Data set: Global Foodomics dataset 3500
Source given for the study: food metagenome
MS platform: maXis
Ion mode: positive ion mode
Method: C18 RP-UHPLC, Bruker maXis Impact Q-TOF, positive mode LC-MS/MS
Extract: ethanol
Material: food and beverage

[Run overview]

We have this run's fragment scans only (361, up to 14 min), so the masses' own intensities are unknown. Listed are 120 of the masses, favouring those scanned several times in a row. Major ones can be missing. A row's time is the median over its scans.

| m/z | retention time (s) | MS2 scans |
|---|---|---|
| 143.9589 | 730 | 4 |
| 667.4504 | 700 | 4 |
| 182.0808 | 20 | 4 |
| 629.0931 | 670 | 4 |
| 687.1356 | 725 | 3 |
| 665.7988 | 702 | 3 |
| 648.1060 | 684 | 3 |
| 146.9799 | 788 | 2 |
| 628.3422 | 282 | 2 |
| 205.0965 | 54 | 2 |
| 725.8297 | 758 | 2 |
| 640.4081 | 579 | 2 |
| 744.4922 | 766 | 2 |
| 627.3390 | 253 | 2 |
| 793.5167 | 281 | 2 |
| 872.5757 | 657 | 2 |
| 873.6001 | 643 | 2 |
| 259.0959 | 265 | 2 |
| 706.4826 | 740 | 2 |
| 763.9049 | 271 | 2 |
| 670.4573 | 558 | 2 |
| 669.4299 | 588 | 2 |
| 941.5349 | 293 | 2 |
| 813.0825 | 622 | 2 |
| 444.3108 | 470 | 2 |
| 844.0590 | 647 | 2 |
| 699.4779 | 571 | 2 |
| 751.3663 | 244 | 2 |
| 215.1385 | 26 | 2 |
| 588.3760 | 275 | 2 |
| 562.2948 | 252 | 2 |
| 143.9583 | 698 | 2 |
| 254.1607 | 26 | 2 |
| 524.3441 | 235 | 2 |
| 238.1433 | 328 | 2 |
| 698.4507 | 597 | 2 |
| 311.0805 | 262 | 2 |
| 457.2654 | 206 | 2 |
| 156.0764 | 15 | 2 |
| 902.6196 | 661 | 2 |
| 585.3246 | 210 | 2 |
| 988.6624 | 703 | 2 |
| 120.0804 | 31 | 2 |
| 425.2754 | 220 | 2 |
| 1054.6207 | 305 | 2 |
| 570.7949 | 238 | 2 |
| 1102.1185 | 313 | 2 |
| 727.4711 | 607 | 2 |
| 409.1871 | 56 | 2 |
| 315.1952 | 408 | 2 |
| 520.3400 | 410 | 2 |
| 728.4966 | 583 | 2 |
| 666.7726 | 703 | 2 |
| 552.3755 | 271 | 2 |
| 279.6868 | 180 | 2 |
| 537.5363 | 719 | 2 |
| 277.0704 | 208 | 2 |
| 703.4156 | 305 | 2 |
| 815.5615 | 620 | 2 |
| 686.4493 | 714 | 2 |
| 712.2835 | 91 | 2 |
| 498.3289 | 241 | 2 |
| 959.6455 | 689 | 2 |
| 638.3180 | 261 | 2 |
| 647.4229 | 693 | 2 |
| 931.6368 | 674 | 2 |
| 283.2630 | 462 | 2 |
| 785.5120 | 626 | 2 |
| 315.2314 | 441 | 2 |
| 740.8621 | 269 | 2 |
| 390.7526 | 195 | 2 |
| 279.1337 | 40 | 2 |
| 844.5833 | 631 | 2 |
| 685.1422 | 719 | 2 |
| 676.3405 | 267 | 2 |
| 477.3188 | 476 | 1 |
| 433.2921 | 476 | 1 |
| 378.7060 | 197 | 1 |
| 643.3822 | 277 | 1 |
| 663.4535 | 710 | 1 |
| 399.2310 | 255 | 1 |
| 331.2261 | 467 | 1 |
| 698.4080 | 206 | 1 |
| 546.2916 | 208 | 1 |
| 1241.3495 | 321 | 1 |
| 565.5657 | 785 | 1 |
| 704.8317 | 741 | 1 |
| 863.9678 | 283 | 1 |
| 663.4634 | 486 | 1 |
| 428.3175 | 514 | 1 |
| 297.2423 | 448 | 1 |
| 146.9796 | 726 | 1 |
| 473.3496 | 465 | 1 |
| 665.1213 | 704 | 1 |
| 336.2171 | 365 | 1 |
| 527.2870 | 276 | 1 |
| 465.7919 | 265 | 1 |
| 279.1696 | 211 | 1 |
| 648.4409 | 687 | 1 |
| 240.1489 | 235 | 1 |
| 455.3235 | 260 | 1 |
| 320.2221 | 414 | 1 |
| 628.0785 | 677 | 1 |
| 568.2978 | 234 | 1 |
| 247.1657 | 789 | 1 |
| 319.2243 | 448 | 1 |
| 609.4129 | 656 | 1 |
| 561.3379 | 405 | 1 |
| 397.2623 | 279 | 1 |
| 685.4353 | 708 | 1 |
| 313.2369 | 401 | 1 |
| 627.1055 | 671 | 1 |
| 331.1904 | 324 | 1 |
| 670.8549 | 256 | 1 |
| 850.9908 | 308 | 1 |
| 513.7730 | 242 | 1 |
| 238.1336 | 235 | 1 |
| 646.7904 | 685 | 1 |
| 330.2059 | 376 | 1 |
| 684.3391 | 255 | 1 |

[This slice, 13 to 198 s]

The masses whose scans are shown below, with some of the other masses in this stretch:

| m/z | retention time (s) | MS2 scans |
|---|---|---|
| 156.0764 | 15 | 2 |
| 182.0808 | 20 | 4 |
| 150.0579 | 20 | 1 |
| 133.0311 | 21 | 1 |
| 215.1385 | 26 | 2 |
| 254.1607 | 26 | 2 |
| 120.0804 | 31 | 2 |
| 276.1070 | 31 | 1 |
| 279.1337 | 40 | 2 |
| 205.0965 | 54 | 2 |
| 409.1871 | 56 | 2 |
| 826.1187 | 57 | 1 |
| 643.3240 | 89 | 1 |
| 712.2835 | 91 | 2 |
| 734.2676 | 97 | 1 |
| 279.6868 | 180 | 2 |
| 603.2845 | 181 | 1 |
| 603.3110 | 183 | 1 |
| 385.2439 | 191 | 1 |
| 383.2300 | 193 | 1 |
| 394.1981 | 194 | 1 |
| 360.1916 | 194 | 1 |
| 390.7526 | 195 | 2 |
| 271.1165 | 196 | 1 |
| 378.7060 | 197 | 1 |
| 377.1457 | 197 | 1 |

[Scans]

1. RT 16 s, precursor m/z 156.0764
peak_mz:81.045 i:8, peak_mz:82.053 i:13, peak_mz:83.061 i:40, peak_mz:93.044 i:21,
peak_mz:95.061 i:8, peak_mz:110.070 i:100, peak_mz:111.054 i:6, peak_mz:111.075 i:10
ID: Assigned ions: 110.070 C5H8N3+, 93.044 C5H5N2+, 83.061 C4H7N2+, 81.045 C4H5N2+. histidine, C6H9N3O2, [M+H]+, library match (level 2). SMILES NC(Cc1cnc[nH]1)C(=O)O Stereochemistry is not determined. (Carboxylic acids and derivatives)

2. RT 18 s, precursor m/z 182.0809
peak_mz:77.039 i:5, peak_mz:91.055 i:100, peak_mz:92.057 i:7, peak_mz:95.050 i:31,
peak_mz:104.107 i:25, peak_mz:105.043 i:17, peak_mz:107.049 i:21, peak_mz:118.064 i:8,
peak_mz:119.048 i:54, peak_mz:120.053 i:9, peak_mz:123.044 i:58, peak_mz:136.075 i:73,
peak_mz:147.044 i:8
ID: Fragment formulas: 136.075 C8H10NO+, 123.044 C7H7O2+, 107.049 C7H7O+, 95.050 C6H7O+, 91.055 C7H7+, 77.039 C6H5+. [M+H]+ of Tyrosine (C9H11NO3); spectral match. C(c1ccc(O)cc1)C(N)C(=O)O. Belongs to Carboxylic acids and derivatives.

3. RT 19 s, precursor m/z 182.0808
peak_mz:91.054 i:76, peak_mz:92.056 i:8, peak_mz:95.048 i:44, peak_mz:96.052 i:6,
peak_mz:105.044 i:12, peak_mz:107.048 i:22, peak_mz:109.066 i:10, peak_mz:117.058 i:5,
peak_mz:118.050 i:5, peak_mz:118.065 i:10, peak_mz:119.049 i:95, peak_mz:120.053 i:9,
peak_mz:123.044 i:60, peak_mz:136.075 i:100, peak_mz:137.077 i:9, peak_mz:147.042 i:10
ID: Putatively Tyrosine (C9H11NO3, [M+H]+): NC(Cc1ccc(O)cc1)C(=O)O. Compound class: Organic acids and derivatives / Carboxylic acids and derivatives.

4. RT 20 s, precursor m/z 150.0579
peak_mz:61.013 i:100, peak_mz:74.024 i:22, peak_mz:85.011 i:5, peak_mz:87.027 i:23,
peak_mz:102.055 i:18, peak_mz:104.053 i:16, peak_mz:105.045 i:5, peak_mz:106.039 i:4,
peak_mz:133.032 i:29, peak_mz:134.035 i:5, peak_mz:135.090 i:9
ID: Mass differences fit NH3 to 133.032, CH2O2 to 104.053, CH4S to 102.055. Fragments: 133.032 C5H9O2S+, 87.027 C4H7S+, 74.024 C2H4NO2+. [M+H]+ of C5H11NO2S: Methionine, CSCCC(N)C(=O)O. Likely class: Carboxylic acids and derivatives.
Structure candidates for C5H11NO2S [M+H]+, most likely first: Methionine, CSCCC(N)C(=O)O: 94% | not listed: 6%

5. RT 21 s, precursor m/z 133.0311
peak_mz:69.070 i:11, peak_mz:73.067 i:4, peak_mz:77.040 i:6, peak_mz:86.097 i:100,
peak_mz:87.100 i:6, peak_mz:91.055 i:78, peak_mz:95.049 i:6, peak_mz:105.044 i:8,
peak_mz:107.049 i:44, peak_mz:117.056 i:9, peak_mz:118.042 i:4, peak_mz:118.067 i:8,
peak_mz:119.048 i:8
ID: Appears at about the same time as scan 4, and the two masses fit one molecule, C5H11NO2S, as [M+H]+ there and [M+H-NH3]+ here. Going by this scan only: Low-mass fragments fit 69.070 C5H9+. No formula scored well. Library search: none.

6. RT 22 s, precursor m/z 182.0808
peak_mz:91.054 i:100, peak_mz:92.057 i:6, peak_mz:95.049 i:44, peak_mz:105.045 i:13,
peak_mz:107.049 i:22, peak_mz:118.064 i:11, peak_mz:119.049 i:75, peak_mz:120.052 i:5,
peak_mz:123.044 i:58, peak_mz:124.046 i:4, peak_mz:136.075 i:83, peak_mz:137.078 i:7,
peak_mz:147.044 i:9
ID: Neutral losses: CH2O2 (formic acid (or H2O + CO)) to 136.075. Characteristic ions: 136.075 tyrosine immonium, 91.054 benzyl/tropylium. [M+H]+, C9H11NO3, NC(Cc1ccc(O)cc1)C(=O)O, Tyrosine [level 2]. Class: Carboxylic acids and derivatives.

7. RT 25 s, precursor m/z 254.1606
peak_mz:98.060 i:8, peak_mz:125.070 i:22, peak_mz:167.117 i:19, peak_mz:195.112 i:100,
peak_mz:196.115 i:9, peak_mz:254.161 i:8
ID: Assigned ions: 195.112 C10H15N2O2+, 167.117 C9H15N2O+, 125.070 C6H9N2O+, 98.060 C5H8NO+. Tentatively Verpacamide A, NC(N)=NCCCC1NC(=O)C2CCCN2C1=O or a related isomer (C11H19N5O2, [M+H]+). Likely class: Carboxylic acids and derivatives.

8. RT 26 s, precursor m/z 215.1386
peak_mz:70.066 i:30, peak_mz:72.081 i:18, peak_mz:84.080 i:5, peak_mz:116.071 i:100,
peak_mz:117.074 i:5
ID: Diagnostic: 72.081 valine immonium. Level 2: Valylproline | C10H18N2O3 | [M+H]+ | CC(C)C(N)C(=O)N1CCCC1C(=O)O. Belongs to Carboxylic acids and derivatives.

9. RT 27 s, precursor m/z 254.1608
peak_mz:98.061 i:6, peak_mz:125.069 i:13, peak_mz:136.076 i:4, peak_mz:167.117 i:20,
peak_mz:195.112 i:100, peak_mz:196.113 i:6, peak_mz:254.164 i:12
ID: Peaks explained: 195.112 C10H15N2O2+, 167.117 C9H15N2O+. Tentatively Verpacamide A, NC(N)=NCCCC1NC(=O)C2CCCN2C1=O or a related isomer (C11H19N5O2, [M+H]+). Likely class: Carboxylic acids and derivatives.

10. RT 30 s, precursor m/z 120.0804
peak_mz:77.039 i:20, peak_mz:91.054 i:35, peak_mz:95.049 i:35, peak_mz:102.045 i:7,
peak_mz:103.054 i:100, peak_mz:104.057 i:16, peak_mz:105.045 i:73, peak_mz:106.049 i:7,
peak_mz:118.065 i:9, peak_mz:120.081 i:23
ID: Assigned ions: 103.054 C8H7+, 91.054 C7H7+. The ion is C8H10N+.

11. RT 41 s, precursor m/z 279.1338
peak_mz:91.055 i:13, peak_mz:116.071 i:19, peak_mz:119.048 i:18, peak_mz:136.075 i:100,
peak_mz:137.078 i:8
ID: Assigned product ions: 136.075 C8H10NO+, 119.048 C8H7O+, 116.071 C5H10NO2+. C14H18N2O4, seen as [M+H]+. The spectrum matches tyrosyl-proline, NC(Cc1ccc(O)cc1)C(=O)N1CCCC1C(=O)O (MSI level 2). (Organic acids and derivatives > Carboxylic acids and derivatives)

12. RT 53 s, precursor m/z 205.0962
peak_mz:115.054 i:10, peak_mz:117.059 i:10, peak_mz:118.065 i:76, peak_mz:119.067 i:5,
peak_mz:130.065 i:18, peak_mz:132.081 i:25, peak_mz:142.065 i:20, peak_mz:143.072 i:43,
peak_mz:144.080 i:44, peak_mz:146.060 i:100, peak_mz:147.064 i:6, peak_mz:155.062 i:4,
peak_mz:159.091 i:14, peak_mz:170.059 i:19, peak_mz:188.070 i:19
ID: Assigned ions: 146.060 C9H8NO+, 144.080 C10H10N+, 118.065 C8H8N+. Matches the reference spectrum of Tryptophan. Formula C11H12N2O2, ion [M+H]+, structure NC(Cc1c[nH]c2ccccc12)C(=O)O. (Organoheterocyclic compounds / Indoles and derivatives)

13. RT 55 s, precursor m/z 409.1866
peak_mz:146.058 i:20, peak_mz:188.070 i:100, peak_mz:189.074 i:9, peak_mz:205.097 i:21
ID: Assigned product ions: 205.097 C11H13N2O2+, 188.070 C11H10NO2+. The ion is C22H25N4O4+. Likely class: Indoles and derivatives.

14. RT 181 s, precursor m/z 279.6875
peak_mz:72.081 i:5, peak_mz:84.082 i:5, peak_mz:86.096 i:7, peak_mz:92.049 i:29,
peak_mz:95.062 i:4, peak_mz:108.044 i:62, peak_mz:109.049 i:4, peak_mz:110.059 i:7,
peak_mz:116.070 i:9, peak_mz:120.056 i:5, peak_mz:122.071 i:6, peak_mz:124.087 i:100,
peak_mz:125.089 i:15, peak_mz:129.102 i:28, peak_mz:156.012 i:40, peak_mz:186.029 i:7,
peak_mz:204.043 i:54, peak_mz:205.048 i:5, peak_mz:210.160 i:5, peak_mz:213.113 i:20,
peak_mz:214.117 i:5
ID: No formula scored well. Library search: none.

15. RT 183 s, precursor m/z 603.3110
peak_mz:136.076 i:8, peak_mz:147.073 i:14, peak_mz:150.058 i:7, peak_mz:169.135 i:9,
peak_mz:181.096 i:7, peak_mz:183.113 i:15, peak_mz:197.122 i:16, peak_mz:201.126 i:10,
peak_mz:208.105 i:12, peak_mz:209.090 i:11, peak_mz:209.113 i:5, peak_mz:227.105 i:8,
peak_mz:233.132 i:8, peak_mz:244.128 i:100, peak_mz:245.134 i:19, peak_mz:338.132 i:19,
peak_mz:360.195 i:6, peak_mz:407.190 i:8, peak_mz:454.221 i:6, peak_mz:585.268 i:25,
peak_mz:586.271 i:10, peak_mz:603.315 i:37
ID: Tentatively CC(C)C(N)C(=O)N1CCCC1C(=O)NC(Cc1ccc(O)cc1)C(=O)N1CCCC1C(=O)NC(CCC(N)=O)C(=O)O or a related isomer (C29H42N6O8, [M+H]+). This scan alone may not settle the call.

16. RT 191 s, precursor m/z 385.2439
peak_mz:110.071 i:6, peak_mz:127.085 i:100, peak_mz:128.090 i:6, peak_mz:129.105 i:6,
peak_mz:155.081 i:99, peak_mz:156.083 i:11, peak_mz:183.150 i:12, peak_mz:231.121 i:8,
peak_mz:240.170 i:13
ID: Likely formula C18H32N4O5 ([M+H]+, ion C18H33N4O5+). Likely class: Polypeptides.

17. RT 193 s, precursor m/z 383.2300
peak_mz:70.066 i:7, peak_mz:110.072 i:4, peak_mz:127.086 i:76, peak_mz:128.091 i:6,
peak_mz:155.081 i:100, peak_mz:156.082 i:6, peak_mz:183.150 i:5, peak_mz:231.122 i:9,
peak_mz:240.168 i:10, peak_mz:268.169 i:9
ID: Fragments: 155.081 C7H11N2O2+, 127.086 C6H11N2O+. Likely formula C18H30N4O5 ([M+H]+, ion C18H31N4O5+). Likely class: Polypeptides.
Structure candidates for C18H30N4O5 [M+H]+, most likely first: CCC(C)C(NC(=O)C1CCCN1C(=O)CN)C(=O)N1CCCC1C(=O)O: 21% | CC(C)CC(NC(=O)C1CCCN1C(=O)CN)C(=O)N1CCCC1C(=O)O (in silico): 8% | not listed: 71%

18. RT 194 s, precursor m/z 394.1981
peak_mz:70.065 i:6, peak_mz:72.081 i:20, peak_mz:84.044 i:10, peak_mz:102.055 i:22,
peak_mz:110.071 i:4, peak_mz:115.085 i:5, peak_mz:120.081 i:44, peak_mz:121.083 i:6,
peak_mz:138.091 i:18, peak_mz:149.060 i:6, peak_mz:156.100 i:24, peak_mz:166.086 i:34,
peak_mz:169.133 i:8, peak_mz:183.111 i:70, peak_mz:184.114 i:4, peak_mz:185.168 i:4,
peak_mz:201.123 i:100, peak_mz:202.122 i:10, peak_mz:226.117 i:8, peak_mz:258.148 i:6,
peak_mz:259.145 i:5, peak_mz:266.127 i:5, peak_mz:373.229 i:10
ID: Marker ions: 120.081 phenylalanine immonium. Formula C19H27N3O6, ion [M+H]+. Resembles Glu-Val-Phe (CC(C)C(NC(=O)C(N)CCC(=O)O)C(=O)NC(Cc1ccccc1)C(=O)O) but not peak for peak; possibly an isomer. Belongs to Organic Polymers > Polypeptides.

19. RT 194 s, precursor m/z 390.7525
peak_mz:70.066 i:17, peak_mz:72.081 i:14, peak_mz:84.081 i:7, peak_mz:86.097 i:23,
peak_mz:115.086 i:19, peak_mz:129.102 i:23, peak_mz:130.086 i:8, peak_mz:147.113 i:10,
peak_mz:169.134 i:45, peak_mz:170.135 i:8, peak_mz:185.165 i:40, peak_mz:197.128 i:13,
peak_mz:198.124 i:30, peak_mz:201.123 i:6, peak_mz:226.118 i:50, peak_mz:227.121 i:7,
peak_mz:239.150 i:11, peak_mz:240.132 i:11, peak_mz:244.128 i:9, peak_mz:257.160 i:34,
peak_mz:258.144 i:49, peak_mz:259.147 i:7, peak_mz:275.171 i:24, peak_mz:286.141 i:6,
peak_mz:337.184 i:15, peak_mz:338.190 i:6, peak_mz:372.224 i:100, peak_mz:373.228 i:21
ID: Low-mass fragments fit 169.134 C9H17N2O+, 115.086 C5H11N2O+, 86.097 C5H12N+, 72.081 C4H10N+, 70.066 C4H8N+. Possible markers: 86.097 (leucine or isoleucine immonium), 70.066 (proline immonium). No formula scored well. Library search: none.

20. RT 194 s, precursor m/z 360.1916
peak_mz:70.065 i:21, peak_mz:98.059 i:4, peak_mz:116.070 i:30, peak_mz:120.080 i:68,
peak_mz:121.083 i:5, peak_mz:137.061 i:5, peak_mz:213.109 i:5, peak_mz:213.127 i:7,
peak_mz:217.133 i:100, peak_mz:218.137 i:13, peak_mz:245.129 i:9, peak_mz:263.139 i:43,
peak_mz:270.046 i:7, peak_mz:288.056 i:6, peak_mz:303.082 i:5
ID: Peaks explained: 263.139 C14H19N2O3+, 217.133 C13H17N2O+, 120.080 C8H10N+, 116.070 C5H10NO2+. Tentatively Pro-Phe-Pro, O=C(NC(Cc1ccccc1)C(=O)N1CCCC1C(=O)O)C1CCCN1 or a related isomer (C19H25N3O4, [M+H]+). Likely class: Polypeptides.

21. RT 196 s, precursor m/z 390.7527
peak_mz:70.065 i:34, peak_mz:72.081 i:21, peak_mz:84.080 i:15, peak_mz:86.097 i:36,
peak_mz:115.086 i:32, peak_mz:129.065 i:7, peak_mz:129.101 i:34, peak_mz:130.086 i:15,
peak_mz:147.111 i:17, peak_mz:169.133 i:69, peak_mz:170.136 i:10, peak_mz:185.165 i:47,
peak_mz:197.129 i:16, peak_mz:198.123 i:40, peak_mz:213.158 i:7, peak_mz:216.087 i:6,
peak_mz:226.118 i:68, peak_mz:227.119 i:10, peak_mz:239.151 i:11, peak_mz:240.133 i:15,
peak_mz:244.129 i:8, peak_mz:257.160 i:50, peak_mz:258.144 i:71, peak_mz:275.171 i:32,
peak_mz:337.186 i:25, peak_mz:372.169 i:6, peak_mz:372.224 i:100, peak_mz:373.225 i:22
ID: Low-mass fragments fit 169.133 C9H17N2O+, 115.086 C5H11N2O+, 86.097 C5H12N+, 72.081 C4H10N+, 70.065 C4H8N+. Possible markers: 86.097 (leucine or isoleucine immonium), 70.065 (proline immonium). No formula scored well. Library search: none.

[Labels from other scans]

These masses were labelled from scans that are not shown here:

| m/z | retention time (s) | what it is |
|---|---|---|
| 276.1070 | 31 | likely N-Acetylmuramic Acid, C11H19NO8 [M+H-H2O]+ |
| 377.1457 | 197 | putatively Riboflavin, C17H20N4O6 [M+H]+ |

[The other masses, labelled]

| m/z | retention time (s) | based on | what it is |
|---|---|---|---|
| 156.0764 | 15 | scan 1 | putatively histidine, C6H9N3O2 [M+H]+ |
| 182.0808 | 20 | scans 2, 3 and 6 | putatively Tyrosine, C9H11NO3 [M+H]+ |
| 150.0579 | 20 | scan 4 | Methionine, C5H11NO2S [M+H]+ |
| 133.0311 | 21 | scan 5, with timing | probably [M+H-NH3]+ of the molecule that gives 150.0579 (Methionine) |
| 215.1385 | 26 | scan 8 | putatively Valylproline, C10H18N2O3 [M+H]+ |
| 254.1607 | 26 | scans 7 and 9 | tentatively Verpacamide A or an isomer, C11H19N5O2 [M+H]+ |
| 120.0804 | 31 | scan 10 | C8H10N+ |
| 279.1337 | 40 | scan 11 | putatively tyrosyl-proline, C14H18N2O4 [M+H]+ |
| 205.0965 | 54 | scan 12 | putatively Tryptophan, C11H12N2O2 [M+H]+ |
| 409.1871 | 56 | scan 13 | C22H25N4O4+ |
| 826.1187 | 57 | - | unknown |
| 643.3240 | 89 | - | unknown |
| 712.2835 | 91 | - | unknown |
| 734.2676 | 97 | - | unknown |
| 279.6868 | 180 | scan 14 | unknown |
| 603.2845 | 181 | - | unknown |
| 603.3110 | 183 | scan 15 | tentatively CC(C)C(N)C(=O)N1CCCC1C(=O)NC(Cc1ccc(O)cc1)C(=O)N1CCCC1C(=O)NC(CCC(N)=O)C(=O)O or an isomer, C29H42N6O8 [M+H]+ |
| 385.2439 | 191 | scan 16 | probably C18H32N4O5 [M+H]+ |
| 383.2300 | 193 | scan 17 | probably C18H30N4O5 [M+H]+ |
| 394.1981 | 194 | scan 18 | tentatively Glu-Val-Phe or an isomer, C19H27N3O6 [M+H]+ |
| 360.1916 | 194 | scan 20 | tentatively Pro-Phe-Pro or an isomer, C19H25N3O4 [M+H]+ |
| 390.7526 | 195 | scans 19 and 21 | unknown |
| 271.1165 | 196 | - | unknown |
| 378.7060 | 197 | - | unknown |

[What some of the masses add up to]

- At 20 s, 2 masses probably come from one molecule, Methionine (C5H11NO2S): 150.0579 [M+H]+ and 133.0311 [M+H-NH3]+.